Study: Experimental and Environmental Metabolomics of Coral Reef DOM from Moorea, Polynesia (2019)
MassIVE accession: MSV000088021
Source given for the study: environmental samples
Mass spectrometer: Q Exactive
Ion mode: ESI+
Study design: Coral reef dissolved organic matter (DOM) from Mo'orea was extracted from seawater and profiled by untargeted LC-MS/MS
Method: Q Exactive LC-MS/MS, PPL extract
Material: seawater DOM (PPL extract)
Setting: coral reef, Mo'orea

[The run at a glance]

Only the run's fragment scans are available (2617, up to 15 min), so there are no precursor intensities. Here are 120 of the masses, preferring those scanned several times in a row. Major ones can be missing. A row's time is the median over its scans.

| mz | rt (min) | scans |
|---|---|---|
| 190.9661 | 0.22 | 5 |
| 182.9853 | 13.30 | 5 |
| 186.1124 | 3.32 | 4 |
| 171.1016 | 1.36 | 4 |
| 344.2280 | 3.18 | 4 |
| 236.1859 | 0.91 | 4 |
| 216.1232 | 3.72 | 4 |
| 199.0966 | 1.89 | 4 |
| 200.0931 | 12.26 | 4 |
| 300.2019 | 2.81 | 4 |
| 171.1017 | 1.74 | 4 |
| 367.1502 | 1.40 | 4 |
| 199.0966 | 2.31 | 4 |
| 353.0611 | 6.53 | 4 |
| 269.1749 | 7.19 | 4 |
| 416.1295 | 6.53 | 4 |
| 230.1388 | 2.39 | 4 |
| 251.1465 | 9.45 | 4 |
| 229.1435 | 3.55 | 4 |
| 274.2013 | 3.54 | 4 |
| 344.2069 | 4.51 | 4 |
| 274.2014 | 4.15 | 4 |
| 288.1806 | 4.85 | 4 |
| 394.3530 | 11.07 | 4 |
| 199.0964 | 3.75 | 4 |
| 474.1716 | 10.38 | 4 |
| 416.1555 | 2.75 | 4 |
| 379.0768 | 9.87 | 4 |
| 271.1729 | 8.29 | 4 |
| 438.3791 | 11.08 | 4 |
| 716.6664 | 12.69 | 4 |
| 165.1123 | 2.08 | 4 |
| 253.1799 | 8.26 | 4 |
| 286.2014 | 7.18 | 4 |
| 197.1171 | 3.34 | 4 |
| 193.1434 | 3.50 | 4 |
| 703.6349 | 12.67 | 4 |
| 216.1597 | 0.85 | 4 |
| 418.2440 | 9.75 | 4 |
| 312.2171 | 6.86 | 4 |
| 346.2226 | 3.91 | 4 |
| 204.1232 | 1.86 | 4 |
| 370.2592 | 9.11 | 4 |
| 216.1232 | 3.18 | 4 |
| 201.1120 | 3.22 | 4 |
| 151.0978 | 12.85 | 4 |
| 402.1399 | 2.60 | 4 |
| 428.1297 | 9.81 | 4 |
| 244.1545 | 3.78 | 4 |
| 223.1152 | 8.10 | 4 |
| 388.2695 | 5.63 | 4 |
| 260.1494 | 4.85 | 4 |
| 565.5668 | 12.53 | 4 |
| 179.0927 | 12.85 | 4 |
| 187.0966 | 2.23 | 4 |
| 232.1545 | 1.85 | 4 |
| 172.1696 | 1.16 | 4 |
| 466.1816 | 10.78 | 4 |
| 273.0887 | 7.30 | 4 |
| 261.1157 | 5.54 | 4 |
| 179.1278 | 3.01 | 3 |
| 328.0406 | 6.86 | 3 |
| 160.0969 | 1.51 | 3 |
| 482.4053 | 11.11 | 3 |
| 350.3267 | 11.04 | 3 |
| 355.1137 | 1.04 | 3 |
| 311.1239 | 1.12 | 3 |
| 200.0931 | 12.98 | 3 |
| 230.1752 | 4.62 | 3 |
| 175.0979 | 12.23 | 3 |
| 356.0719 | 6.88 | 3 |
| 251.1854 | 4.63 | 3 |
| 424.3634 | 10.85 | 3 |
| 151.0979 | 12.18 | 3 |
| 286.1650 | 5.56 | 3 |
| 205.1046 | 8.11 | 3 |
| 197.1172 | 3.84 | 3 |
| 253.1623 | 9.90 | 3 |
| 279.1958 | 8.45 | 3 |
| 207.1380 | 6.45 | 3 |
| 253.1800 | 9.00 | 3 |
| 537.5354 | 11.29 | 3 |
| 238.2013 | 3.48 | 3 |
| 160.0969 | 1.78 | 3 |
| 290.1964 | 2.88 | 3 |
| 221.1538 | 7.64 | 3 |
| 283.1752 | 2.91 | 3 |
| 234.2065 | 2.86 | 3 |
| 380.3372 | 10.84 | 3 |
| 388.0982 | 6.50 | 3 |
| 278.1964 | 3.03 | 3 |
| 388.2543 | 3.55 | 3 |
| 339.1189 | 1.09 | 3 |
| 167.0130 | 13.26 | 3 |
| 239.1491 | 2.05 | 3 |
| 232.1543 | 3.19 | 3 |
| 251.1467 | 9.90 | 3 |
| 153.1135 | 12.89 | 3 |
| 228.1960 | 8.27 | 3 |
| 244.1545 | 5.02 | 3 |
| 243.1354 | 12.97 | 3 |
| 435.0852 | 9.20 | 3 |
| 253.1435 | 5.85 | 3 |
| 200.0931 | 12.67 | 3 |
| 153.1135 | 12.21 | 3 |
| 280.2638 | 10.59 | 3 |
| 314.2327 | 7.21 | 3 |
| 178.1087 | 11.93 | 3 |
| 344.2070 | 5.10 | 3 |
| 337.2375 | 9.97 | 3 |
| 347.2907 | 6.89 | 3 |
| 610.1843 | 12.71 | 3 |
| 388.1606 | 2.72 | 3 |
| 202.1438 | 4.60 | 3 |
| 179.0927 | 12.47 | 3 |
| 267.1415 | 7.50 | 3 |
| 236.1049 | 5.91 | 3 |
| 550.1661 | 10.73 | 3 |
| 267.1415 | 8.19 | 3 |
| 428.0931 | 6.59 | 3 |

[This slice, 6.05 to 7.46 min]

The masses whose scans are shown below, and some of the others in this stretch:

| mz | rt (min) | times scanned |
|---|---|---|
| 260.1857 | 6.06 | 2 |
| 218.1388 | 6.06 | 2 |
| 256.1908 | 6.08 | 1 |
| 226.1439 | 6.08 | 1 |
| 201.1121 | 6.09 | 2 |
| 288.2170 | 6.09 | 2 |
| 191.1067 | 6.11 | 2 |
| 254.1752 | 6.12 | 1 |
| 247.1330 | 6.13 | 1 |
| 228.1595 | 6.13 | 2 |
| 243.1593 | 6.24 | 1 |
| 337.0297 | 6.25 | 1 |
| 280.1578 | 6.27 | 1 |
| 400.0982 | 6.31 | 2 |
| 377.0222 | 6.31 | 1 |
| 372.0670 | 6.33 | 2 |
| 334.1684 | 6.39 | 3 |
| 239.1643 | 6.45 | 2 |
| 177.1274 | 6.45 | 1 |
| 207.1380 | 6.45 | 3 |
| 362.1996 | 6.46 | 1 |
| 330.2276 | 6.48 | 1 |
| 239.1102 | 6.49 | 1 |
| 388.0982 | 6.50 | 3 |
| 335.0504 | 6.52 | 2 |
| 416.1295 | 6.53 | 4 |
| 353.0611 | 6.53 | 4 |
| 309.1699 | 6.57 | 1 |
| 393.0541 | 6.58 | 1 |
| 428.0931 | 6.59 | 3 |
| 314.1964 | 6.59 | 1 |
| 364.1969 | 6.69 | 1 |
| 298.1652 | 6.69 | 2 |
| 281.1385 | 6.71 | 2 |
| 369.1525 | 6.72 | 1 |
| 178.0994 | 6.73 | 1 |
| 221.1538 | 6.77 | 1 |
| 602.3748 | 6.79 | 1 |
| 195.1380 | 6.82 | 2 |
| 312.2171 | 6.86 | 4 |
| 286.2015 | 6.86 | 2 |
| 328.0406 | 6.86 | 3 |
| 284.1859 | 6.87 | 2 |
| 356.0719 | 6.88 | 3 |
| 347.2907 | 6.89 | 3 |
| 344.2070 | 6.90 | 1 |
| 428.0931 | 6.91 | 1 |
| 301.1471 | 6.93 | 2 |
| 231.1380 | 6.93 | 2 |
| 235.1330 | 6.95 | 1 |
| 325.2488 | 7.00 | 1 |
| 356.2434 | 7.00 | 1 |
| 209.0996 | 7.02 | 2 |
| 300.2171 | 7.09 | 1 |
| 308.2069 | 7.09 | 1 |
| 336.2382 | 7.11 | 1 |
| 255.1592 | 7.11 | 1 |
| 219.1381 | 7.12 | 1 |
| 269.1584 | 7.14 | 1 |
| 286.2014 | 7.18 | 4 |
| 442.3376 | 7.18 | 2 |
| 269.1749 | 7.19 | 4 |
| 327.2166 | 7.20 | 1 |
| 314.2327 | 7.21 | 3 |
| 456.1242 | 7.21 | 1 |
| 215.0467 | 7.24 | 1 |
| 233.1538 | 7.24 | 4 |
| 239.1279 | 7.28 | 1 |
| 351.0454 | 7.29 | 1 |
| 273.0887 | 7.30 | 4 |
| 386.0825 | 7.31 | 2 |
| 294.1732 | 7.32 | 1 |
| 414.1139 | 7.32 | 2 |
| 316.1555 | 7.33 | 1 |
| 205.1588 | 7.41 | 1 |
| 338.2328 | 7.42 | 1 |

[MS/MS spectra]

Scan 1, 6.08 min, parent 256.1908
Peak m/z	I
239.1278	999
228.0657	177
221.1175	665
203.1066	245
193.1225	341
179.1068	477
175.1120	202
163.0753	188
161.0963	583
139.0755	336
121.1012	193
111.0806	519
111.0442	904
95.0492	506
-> Likely formula C14H22O3 ([M+NH4]+, ion C14H26NO3+). Confidence 0.85.
Annotated peaks:
95.0492 C6H7O+ (C8H19NO2 lost)
111.0442 C6H7O2+ (C8H19NO lost)
111.0806 C7H11O+ (C7H15NO2 lost)
139.0755 C8H11O2+ (C6H15NO lost)
161.0963 C11H13O+
175.1120 C12H15O+
179.1068 C11H15O2+
193.1225 C12H17O2+

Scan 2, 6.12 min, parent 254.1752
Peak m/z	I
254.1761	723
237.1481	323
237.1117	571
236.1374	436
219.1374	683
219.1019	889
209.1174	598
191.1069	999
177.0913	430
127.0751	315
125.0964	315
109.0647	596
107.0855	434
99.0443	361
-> Likely formula C14H20O3 ([M+NH4]+, ion C14H24NO3+). Confidence 0.90.
Annotated peaks:
99.0443 C5H7O2+ (C9H17NO lost)
107.0855 C8H11+ (C6H13NO3 lost)
109.0647 C7H9O+ (C7H15NO2 lost)
125.0964 C8H13O+ (C6H11NO2 lost)
127.0751 C7H11O2+ (C7H13NO lost)
177.0913 C11H13O2+
191.1069 C12H15O2+
209.1174 C12H17O3+ (C2H7N lost)
219.1374 C14H19O2+ (H2O + NH3 lost)
237.1481 C14H21O3+ (NH3 lost)
254.1761 C14H24NO3+ precursor

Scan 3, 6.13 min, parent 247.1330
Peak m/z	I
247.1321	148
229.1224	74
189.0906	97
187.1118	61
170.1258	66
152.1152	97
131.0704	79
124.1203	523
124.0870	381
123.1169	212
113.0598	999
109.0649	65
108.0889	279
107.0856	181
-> Ion formula C15H19O3+; adduct and structure open. Confidence 1.00.
Annotated peaks:
107.0856 C8H11+ (C7H8O3 lost)
109.0649 C7H9O+ (C8H10O2 lost)
113.0598 C6H9O2+ (C9H10O lost)
123.1169 C9H15+ (C6H4O3 lost)
131.0704 C6H11O3+ (C9H8 lost)
187.1118 C13H15O+ (C2H4O2 lost)
189.0906 C12H13O2+ (C3H6O lost)
229.1224 C15H17O2+ (H2O lost)
247.1321 C15H19O3+ precursor

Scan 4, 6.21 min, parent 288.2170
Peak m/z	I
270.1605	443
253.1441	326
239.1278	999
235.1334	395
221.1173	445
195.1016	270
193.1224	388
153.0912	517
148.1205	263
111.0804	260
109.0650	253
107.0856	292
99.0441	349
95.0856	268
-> Likely formula C15H26O4 ([M+NH4]+, ion C15H30NO4+). Confidence 0.84.
Annotated peaks:
95.0856 C7H11+ (C8H19NO4 lost)
99.0441 C5H7O2+ (C10H23NO2 lost)
107.0856 C8H11+
109.0650 C7H9O+
111.0804 C7H11O+ (C8H19NO3 lost)
153.0912 C9H13O2+
193.1224 C12H17O2+

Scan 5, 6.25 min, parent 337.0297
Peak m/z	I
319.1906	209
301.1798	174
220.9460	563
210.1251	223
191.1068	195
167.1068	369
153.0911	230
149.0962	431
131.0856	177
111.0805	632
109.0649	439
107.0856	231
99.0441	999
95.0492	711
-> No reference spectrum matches. Candidate ion formulas, none certain: C13H14BrN4O2+, score 0.30. By mass alone: 131.0856 C10H11+, 111.0805 C7H11O+, 109.0649 C7H9O+, 107.0856 C8H11+, 99.0441 C5H7O2+, 95.0492 C6H7O+.

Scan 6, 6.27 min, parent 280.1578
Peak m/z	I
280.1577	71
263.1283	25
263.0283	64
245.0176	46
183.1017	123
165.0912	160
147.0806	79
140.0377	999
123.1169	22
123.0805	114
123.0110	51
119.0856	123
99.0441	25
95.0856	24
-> C12H26NO4S+ fits the precursor's mass; [M+H]+ of C12H25NO4S. Structure not assigned.
Annotated peaks:
119.0856 C9H11+
123.0110 C3H7O3S+ (C9H19NO lost)
140.0377 C3H10NO3S+ (C9H16O lost)
147.0806 C10H11O+
165.0912 C10H13O2+
183.1017 C10H15O3+
280.1577 C12H26NO4S+ precursor

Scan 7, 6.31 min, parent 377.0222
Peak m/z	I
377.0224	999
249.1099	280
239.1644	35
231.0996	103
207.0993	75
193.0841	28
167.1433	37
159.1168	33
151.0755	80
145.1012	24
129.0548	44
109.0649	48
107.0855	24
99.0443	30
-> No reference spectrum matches. No confident formula. By mass alone: 167.1433 C11H19O+, 159.1168 C12H15+, 151.0755 C9H11O2+, 145.1012 C11H13+, 129.0548 C6H9O3+, 109.0649 C7H9O+, 107.0855 C8H11+, 99.0443 C5H7O2+.

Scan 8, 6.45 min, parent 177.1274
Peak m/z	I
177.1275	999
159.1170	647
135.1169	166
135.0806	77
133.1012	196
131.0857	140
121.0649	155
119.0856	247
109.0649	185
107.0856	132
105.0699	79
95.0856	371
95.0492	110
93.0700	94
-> Ion formula C12H17O+; adduct and structure open. Confidence 1.00.
Annotated peaks:
93.0700 C7H9+ (C5H8O lost)
95.0492 C6H7O+ (C6H10 lost)
95.0856 C7H11+ (C5H6O lost)
105.0699 C8H9+ (C4H8O lost)
107.0856 C8H11+ (C4H6O lost)
109.0649 C7H9O+ (C5H8 lost)
119.0856 C9H11+ (C3H6O lost)
121.0649 C8H9O+ (C4H8 lost)
131.0857 C10H11+ (C2H6O lost)
135.0806 C9H11O+ (C3H6 lost)
135.1169 C10H15+ (C2H2O lost)
159.1170 C12H15+ (H2O lost)
177.1275 C12H17O+ precursor

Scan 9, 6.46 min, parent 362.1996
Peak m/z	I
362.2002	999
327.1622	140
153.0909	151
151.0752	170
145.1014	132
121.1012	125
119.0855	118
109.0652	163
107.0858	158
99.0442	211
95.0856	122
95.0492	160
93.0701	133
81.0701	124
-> Best formula C17H31NO5S as [M+H]+; not identified further.
Annotated peaks:
81.0701 C6H9+
93.0701 C7H9+
95.0492 C6H7O+
95.0856 C7H11+
99.0442 C5H7O2+
107.0858 C8H11+
109.0652 C7H9O+
119.0855 C9H11+
145.1014 C11H13+
151.0752 C9H11O2+
153.0909 C9H13O2+
327.1622 C17H27O4S+ (H2O + NH3 lost)
362.2002 C17H32NO5S+ precursor

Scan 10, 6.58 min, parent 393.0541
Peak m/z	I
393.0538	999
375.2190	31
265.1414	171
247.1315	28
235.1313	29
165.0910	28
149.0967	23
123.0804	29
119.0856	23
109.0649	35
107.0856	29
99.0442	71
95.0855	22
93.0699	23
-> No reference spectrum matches. No confident formula. By mass alone: 119.0856 C9H11+, 109.0649 C7H9O+, 107.0856 C8H11+, 99.0442 C5H7O2+, 95.0855 C7H11+, 93.0699 C7H9+.

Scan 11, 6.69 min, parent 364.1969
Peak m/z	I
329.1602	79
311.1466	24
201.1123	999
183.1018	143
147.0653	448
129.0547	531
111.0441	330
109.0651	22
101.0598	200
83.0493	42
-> Tentatively 6-[4-(5-carboxypentanoyloxy)butoxy]-6-oxohexanoic acid, O=C(O)CCCCC(=O)OCCCCOC(=O)CCCCC(=O)O or a related isomer (C16H26O8, [M+NH4]+). Confidence 0.51.
Annotated peaks:
83.0493 C5H7O+
101.0598 C5H9O2+
111.0441 C6H7O2+
129.0547 C6H9O3+
147.0653 C6H11O4+
183.1018 C10H15O3+ (C6H15NO5 lost)
201.1123 C10H17O4+ (C6H13NO4 lost)
329.1602 C16H25O7+ (H2O + NH3 lost)
Structure candidates for C16H26O8 [M+NH4]+, most likely first:
6-[4-(5-carboxypentanoyloxy)butoxy]-6-oxohexanoic acid, O=C(O)CCCCC(=O)OCCCCOC(=O)CCCCC(=O)O 0.41
6-[3-(5-carboxypentanoyloxy)butoxy]-6-oxohexanoic acid, CC(CCOC(=O)CCCCC(=O)O)OC(=O)CCCCC(=O)O 0.15
not listed 0.44

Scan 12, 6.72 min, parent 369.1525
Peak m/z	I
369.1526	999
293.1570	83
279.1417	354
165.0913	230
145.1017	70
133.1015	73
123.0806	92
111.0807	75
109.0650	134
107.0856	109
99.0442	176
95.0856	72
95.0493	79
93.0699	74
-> Elutes with scan 11, and the two masses fit one molecule, C16H26O8, as [M+NH4]+ there and [M+Na]+ here. So this ion is probably C16H26NaO8+.
Annotated peaks:
93.0699 C7H9+
95.0493 C6H7O+
95.0856 C7H11+
99.0442 C5H7O2+
107.0856 C8H11+
109.0650 C7H9O+
111.0807 C7H11O+
145.1017 C11H13+
165.0913 C10H13O2+
369.1526 C16H26NaO8+ precursor

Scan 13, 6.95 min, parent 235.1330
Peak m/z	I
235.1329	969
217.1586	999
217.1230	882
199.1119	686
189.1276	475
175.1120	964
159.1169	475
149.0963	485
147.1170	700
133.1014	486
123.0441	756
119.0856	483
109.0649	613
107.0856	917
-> Ion formula C14H19O3+; adduct and structure open. Confidence 1.00.
Annotated peaks:
107.0856 C8H11+ (C6H8O3 lost)
109.0649 C7H9O+ (C7H10O2 lost)
119.0856 C9H11+ (C5H8O3 lost)
123.0441 C7H7O2+ (C7H12O lost)
147.1170 C11H15+ (C3H4O3 lost)
159.1169 C12H15+ (C2H4O3 lost)
175.1120 C12H15O+ (C2H4O2 lost)
189.1276 C13H17O+ (CH2O2 lost)
199.1119 C14H15O+ (2 H2O lost)
217.1230 C14H17O2+ (H2O lost)
235.1329 C14H19O3+ precursor

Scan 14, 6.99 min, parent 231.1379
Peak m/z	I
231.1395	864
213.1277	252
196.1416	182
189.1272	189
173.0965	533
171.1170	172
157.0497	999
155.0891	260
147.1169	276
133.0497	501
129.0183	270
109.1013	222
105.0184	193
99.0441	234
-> Ion formula C15H19O2+; adduct and structure open. Confidence 0.91.
Annotated peaks:
99.0441 C5H7O2+ (C10H12 lost)
109.1013 C8H13+ (C7H6O2 lost)
147.1169 C11H15+ (C4H4O2 lost)
171.1170 C13H15+ (C2H4O2 lost)
173.0965 C12H13O+ (C3H6O lost)
189.1272 C13H17O+ (C2H2O lost)
213.1277 C15H17O+ (H2O lost)
231.1395 C15H19O2+ precursor

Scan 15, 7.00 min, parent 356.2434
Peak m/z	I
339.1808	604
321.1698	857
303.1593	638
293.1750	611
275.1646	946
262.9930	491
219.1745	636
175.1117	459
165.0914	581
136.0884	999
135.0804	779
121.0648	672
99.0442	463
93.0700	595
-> Tentative composition C19H34NO5+. Confidence 0.81.
Annotated peaks:
93.0700 C7H9+
99.0442 C5H7O2+
121.0648 C8H9O+
135.0804 C9H11O+
136.0884 C9H12O+•
165.0914 C10H13O2+ (C9H21NO3 lost)
175.1117 C12H15O+
219.1745 C15H23O+ (C4H11NO4 lost)
275.1646 C17H23O3+
293.1750 C17H25O4+

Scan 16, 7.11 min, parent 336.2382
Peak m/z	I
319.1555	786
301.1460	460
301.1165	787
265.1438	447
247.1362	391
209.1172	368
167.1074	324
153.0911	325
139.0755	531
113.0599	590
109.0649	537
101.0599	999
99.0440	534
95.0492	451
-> Likely formula C16H30O6 ([M+NH4]+, ion C16H34NO6+). A better scan would help confirm this. Confidence 0.82.
Annotated peaks:
95.0492 C6H7O+
99.0440 C5H7O2+
101.0599 C5H9O2+
109.0649 C7H9O+
113.0599 C6H9O2+
139.0755 C8H11O2+
153.0911 C9H13O2+
167.1074 C10H15O2+

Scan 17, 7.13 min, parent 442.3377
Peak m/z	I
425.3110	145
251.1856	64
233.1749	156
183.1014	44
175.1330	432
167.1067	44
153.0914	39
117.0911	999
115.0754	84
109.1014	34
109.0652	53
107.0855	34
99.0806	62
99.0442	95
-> [M+NH4]+ of C21H44O8; probably PPG (7), CC(O)COC(C)COC(C)COC(C)COC(C)COC(C)COC(C)CO or a near isomer. Confidence 0.80. Likely class: Organooxygen compounds.
Annotated peaks:
99.0442 C5H7O2+
99.0806 C6H11O+
109.0652 C7H9O+
115.0754 C6H11O2+
117.0911 C6H13O2+
167.1067 C10H15O2+
175.1330 C9H19O3+
183.1014 C10H15O3+
233.1749 C12H25O4+
251.1856 C12H27O5+ (C9H21NO3 lost)
425.3110 C21H45O8+ (NH3 lost)
Structure candidates for C21H44O8 [M+NH4]+, most likely first:
PPG (7), CC(O)COC(C)COC(C)COC(C)COC(C)COC(C)COC(C)CO 0.44
OCCCOCCCOCCCOCCCOCCCOCCCOCCCO 0.10
CC(O)COCC(C)OCC(C)OCC(C)OCC(C)OCC(C)OCC(C)O 0.07
not listed 0.39

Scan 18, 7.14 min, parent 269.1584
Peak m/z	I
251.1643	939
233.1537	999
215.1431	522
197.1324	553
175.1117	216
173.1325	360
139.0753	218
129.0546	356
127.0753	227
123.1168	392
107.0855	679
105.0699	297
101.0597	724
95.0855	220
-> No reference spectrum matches. No confident formula. By mass alone: 127.0753 C7H11O2+, 123.1168 C9H15+, 107.0855 C8H11+, 105.0699 C8H9+, 101.0597 C5H9O2+, 95.0855 C7H11+.

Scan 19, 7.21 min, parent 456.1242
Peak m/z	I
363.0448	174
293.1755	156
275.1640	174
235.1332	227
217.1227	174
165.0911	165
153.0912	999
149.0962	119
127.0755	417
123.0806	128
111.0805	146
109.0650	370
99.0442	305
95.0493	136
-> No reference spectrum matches. Candidate ion formulas, none certain: C14H28NNaO12P+, score 0.09. By mass alone: 165.0911 C10H13O2+, 153.0912 C9H13O2+, 127.0755 C7H11O2+, 111.0805 C7H11O+, 109.0650 C7H9O+, 99.0442 C5H7O2+, 95.0493 C6H7O+.

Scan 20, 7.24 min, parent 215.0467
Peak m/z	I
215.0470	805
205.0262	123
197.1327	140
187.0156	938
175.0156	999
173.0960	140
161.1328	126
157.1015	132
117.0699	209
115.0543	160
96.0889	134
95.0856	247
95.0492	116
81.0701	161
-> Likely formula C9H11O4P ([M+H]+, ion C9H12O4P+). Confidence 0.87.
Annotated peaks:
81.0701 C6H9+ (C3H3O4P lost)
95.0492 C6H7O+ (C3H5O3P lost)
95.0856 C7H11+ (C2HO4P lost)
115.0543 C9H7+
117.0699 C9H9+ (H3PO4 lost)
175.0156 C6H8O4P+ (C3H4 lost)
187.0156 C7H8O4P+ (C2H4 lost)
215.0470 C9H12O4P+ precursor

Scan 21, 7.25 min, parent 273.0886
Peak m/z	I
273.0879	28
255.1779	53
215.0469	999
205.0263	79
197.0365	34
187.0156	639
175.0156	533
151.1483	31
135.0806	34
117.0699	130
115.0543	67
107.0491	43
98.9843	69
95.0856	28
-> Tentative composition C12H18O5P+. Confidence 0.78.
Annotated peaks:
98.9843 H4O4P+ (C12H14O lost)
107.0491 C7H7O+ (C5H11O4P lost)
115.0543 C9H7+
117.0699 C9H9+ (C3H9O5P lost)
175.0156 C6H8O4P+ (C6H10O lost)
187.0156 C7H8O4P+ (C5H10O lost)
205.0263 C7H10O5P+ (C5H8 lost)
215.0469 C9H12O4P+ (C3H6O lost)
273.0879 C12H18O5P+ precursor

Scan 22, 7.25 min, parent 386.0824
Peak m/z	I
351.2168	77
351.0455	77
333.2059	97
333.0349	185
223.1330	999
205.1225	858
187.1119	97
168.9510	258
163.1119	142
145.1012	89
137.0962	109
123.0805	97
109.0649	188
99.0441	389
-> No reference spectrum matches. Candidate ion formulas, none certain: C17H21ClNO5S+, score 0.14. By mass alone: 163.1119 C11H15O+, 145.1012 C11H13+, 137.0962 C9H13O+, 109.0649 C7H9O+, 99.0441 C5H7O2+.

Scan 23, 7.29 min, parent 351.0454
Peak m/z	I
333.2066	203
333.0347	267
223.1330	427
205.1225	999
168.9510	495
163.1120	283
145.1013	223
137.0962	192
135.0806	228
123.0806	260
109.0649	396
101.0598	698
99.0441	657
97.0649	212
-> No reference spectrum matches. No confident formula. Losses from the precursor: H2O to 333.0347. By mass alone: 145.1013 C11H13+, 137.0962 C9H13O+, 135.0806 C9H11O+, 109.0649 C7H9O+, 101.0598 C5H9O2+, 99.0441 C5H7O2+, 97.0649 C6H9O+.

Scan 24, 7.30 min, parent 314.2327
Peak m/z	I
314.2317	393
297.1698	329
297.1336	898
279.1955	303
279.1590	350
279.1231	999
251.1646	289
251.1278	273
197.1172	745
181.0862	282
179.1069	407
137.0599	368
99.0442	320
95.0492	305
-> Tentative composition C17H32NO4+. A better scan would help confirm this. Confidence 0.80.
Annotated peaks:
95.0492 C6H7O+
99.0442 C5H7O2+
137.0599 C8H9O2+
197.1172 C11H17O3+ (C6H15NO lost)
251.1646 C15H23O3+
279.1955 C17H27O3+ (H2O + NH3 lost)
314.2317 C17H32NO4+ precursor

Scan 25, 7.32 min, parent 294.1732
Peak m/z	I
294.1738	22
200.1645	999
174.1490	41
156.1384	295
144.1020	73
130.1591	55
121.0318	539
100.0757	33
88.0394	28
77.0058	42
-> Likely formula C13H27NO4S ([M+H]+, ion C13H28NO4S+). Confidence 0.85.
Annotated peaks:
77.0058 C2H5OS+
121.0318 C4H9O2S+ (C9H19NO2 lost)
130.1591 C8H20N+ (C5H8O4S lost)
144.1020 C7H14NO2+ (C6H14O2S lost)
156.1384 C9H18NO+ (C4H10O3S lost)
174.1490 C9H20NO2+ (C4H8O2S lost)
200.1645 C11H22NO2+ (C2H6O2S lost)
294.1738 C13H28NO4S+ precursor

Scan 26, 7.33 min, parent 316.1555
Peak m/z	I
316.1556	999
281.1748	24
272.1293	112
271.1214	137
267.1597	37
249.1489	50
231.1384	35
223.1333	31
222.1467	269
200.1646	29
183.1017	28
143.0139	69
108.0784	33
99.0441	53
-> Comes out with scan 25, and together they fit one molecule, C13H27NO4S, as [M+H]+ there and [M+Na]+ here. That would make the ion C13H27NNaO4S+.
Annotated peaks:
99.0441 C5H7O2+
108.0784 C5H11NNa+
143.0139 C4H8NaO2S+ (C9H19NO2 lost)
183.1017 C10H15O3+
200.1646 C11H22NO2+ (C2H5NaO2S lost)
222.1467 C11H21NNaO2+ (C2H6O2S lost)
272.1293 C11H23NNaO3S+ (C2H4O lost)
316.1556 C13H27NNaO4S+ precursor

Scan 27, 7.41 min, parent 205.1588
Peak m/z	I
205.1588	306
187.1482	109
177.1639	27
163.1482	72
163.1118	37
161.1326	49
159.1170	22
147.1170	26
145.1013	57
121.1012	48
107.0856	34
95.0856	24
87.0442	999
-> Ion formula C14H21O+; adduct and structure open. Some main peaks are unassigned, so the spectrum may be mixed.

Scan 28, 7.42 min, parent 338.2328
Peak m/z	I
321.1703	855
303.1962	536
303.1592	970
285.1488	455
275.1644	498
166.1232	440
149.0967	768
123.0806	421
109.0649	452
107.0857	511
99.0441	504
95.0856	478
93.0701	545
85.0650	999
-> Tentative composition C19H32NO4+. Confidence 0.80.
Annotated peaks:
85.0650 C5H9O+
93.0701 C7H9+
95.0856 C7H11+
99.0441 C5H7O2+
107.0857 C8H11+
109.0649 C7H9O+
166.1232 C10H16NO+ (C9H16O3 lost)
275.1644 C17H23O3+
303.1962 C19H27O3+ (H2O + NH3 lost)

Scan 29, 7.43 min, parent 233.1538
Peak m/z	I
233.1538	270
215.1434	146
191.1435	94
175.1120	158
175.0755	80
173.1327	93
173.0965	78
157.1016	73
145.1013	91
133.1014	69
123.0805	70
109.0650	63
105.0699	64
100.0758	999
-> Ion formula C15H21O2+; adduct and structure open. Some main peaks are unassigned, so the spectrum may be mixed.

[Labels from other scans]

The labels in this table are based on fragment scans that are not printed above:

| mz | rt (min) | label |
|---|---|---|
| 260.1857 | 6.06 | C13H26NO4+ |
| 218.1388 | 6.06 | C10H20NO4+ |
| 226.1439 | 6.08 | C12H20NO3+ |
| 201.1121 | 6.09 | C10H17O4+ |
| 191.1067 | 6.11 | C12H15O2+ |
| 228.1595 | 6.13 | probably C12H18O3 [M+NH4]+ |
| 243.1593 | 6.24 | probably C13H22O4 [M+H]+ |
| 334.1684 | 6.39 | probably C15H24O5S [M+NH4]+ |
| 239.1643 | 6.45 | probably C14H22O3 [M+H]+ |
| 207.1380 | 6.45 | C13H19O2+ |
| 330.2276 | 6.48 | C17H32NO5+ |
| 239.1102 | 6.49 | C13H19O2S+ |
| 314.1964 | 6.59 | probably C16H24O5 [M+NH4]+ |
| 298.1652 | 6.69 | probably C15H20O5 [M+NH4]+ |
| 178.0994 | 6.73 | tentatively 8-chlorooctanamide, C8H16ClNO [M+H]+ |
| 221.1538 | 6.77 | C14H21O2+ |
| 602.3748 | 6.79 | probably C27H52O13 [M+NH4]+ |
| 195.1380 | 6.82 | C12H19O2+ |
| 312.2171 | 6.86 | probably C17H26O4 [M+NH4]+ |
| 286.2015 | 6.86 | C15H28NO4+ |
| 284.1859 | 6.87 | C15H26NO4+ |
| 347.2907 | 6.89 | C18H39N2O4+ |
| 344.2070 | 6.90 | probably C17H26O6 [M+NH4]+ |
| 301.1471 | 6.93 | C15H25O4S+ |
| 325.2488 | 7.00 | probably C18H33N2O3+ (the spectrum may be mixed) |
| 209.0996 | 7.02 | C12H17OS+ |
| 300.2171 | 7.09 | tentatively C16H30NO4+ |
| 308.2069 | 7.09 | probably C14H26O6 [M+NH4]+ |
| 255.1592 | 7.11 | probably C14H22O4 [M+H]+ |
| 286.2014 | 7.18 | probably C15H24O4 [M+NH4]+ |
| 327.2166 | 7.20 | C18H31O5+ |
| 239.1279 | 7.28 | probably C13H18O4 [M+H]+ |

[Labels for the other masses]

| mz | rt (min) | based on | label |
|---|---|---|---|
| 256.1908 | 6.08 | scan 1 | probably C14H22O3 [M+NH4]+ |
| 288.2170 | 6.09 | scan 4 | probably C15H26O4 [M+NH4]+ |
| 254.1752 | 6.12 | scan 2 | probably C14H20O3 [M+NH4]+ |
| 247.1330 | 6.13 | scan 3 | C15H19O3+ |
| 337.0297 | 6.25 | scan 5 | not assigned |
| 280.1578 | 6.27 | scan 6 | probably C12H25NO4S [M+H]+ |
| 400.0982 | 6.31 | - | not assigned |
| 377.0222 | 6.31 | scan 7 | not assigned |
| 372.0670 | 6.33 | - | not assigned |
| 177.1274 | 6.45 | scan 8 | C12H17O+ |
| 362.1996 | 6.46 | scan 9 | probably C17H31NO5S [M+H]+ |
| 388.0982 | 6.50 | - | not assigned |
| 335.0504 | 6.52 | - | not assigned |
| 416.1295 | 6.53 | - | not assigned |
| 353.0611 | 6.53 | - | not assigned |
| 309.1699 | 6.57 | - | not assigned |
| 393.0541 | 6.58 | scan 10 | not assigned |
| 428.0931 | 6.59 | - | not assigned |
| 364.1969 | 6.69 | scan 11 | tentatively 6-[4-(5-carboxypentanoyloxy)butoxy]-6-oxohexanoic acid or an isomer, C16H26O8 [M+NH4]+, usually a lab contaminant |
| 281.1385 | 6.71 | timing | probably [M+H]+ of the molecule that gives 298.1652 (C15H20O5) |
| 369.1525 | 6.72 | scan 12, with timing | probably [M+Na]+ of the molecule that gives 364.1969 (C16H26O8), usually a lab contaminant |
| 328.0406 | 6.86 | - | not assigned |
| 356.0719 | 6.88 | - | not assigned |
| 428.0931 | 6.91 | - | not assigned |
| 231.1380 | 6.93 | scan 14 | C15H19O2+ |
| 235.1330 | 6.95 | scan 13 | C14H19O3+ |
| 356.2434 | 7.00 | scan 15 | tentatively C19H34NO5+ |
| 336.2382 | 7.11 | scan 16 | probably C16H30O6 [M+NH4]+ |
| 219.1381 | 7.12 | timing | probably [M+H-2H2O]+ of the molecule that gives 255.1592 (C14H22O4) |
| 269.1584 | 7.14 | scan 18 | not assigned |
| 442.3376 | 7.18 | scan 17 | likely PPG (7) or an isomer, C21H44O8 [M+NH4]+, usually a lab contaminant |
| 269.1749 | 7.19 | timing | probably [M+H]+ of the molecule that gives 286.2014 (C15H24O4) |
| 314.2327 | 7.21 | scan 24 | tentatively C17H32NO4+ |
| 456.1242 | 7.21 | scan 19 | not assigned |
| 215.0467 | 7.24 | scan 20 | probably C9H11O4P [M+H]+ |
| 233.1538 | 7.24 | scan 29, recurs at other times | probably C15H21O2+ (the spectrum may be mixed) (perhaps background, or a peak's tail) |
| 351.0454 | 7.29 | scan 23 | not assigned |
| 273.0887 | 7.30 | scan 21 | tentatively C12H18O5P+ |
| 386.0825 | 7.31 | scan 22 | not assigned |
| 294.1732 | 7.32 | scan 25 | probably C13H27NO4S [M+H]+ |
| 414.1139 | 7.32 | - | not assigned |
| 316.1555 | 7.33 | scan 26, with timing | probably [M+Na]+ of the molecule that gives 294.1732 (C13H27NO4S) |
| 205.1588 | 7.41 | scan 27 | probably C14H21O+ (the spectrum may be mixed) |
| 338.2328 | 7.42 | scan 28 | tentatively C19H32NO4+ |

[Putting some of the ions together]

- At 6.69 min, 2 masses probably come from one molecule, tentatively 6-[4-(5-carboxypentanoyloxy)butoxy]-6-oxohexanoic acid or an isomer (C16H26O8), usually a lab contaminant: 364.1969 [M+NH4]+ and 369.1525 [M+Na]+.
- At 6.69 min, 2 masses probably come from one molecule, C15H20O5: 298.1652 [M+NH4]+ and 281.1385 [M+H]+.
- At 7.11 min, 2 masses probably come from one molecule, C14H22O4: 255.1592 [M+H]+ and 219.1381 [M+H-2H2O]+.
- At 7.18 min, 2 masses probably come from one molecule, C15H24O4: 286.2014 [M+NH4]+ and 269.1749 [M+H]+.
- At 7.32 min, 2 masses probably come from one molecule, C13H27NO4S: 294.1732 [M+H]+ and 316.1555 [M+Na]+.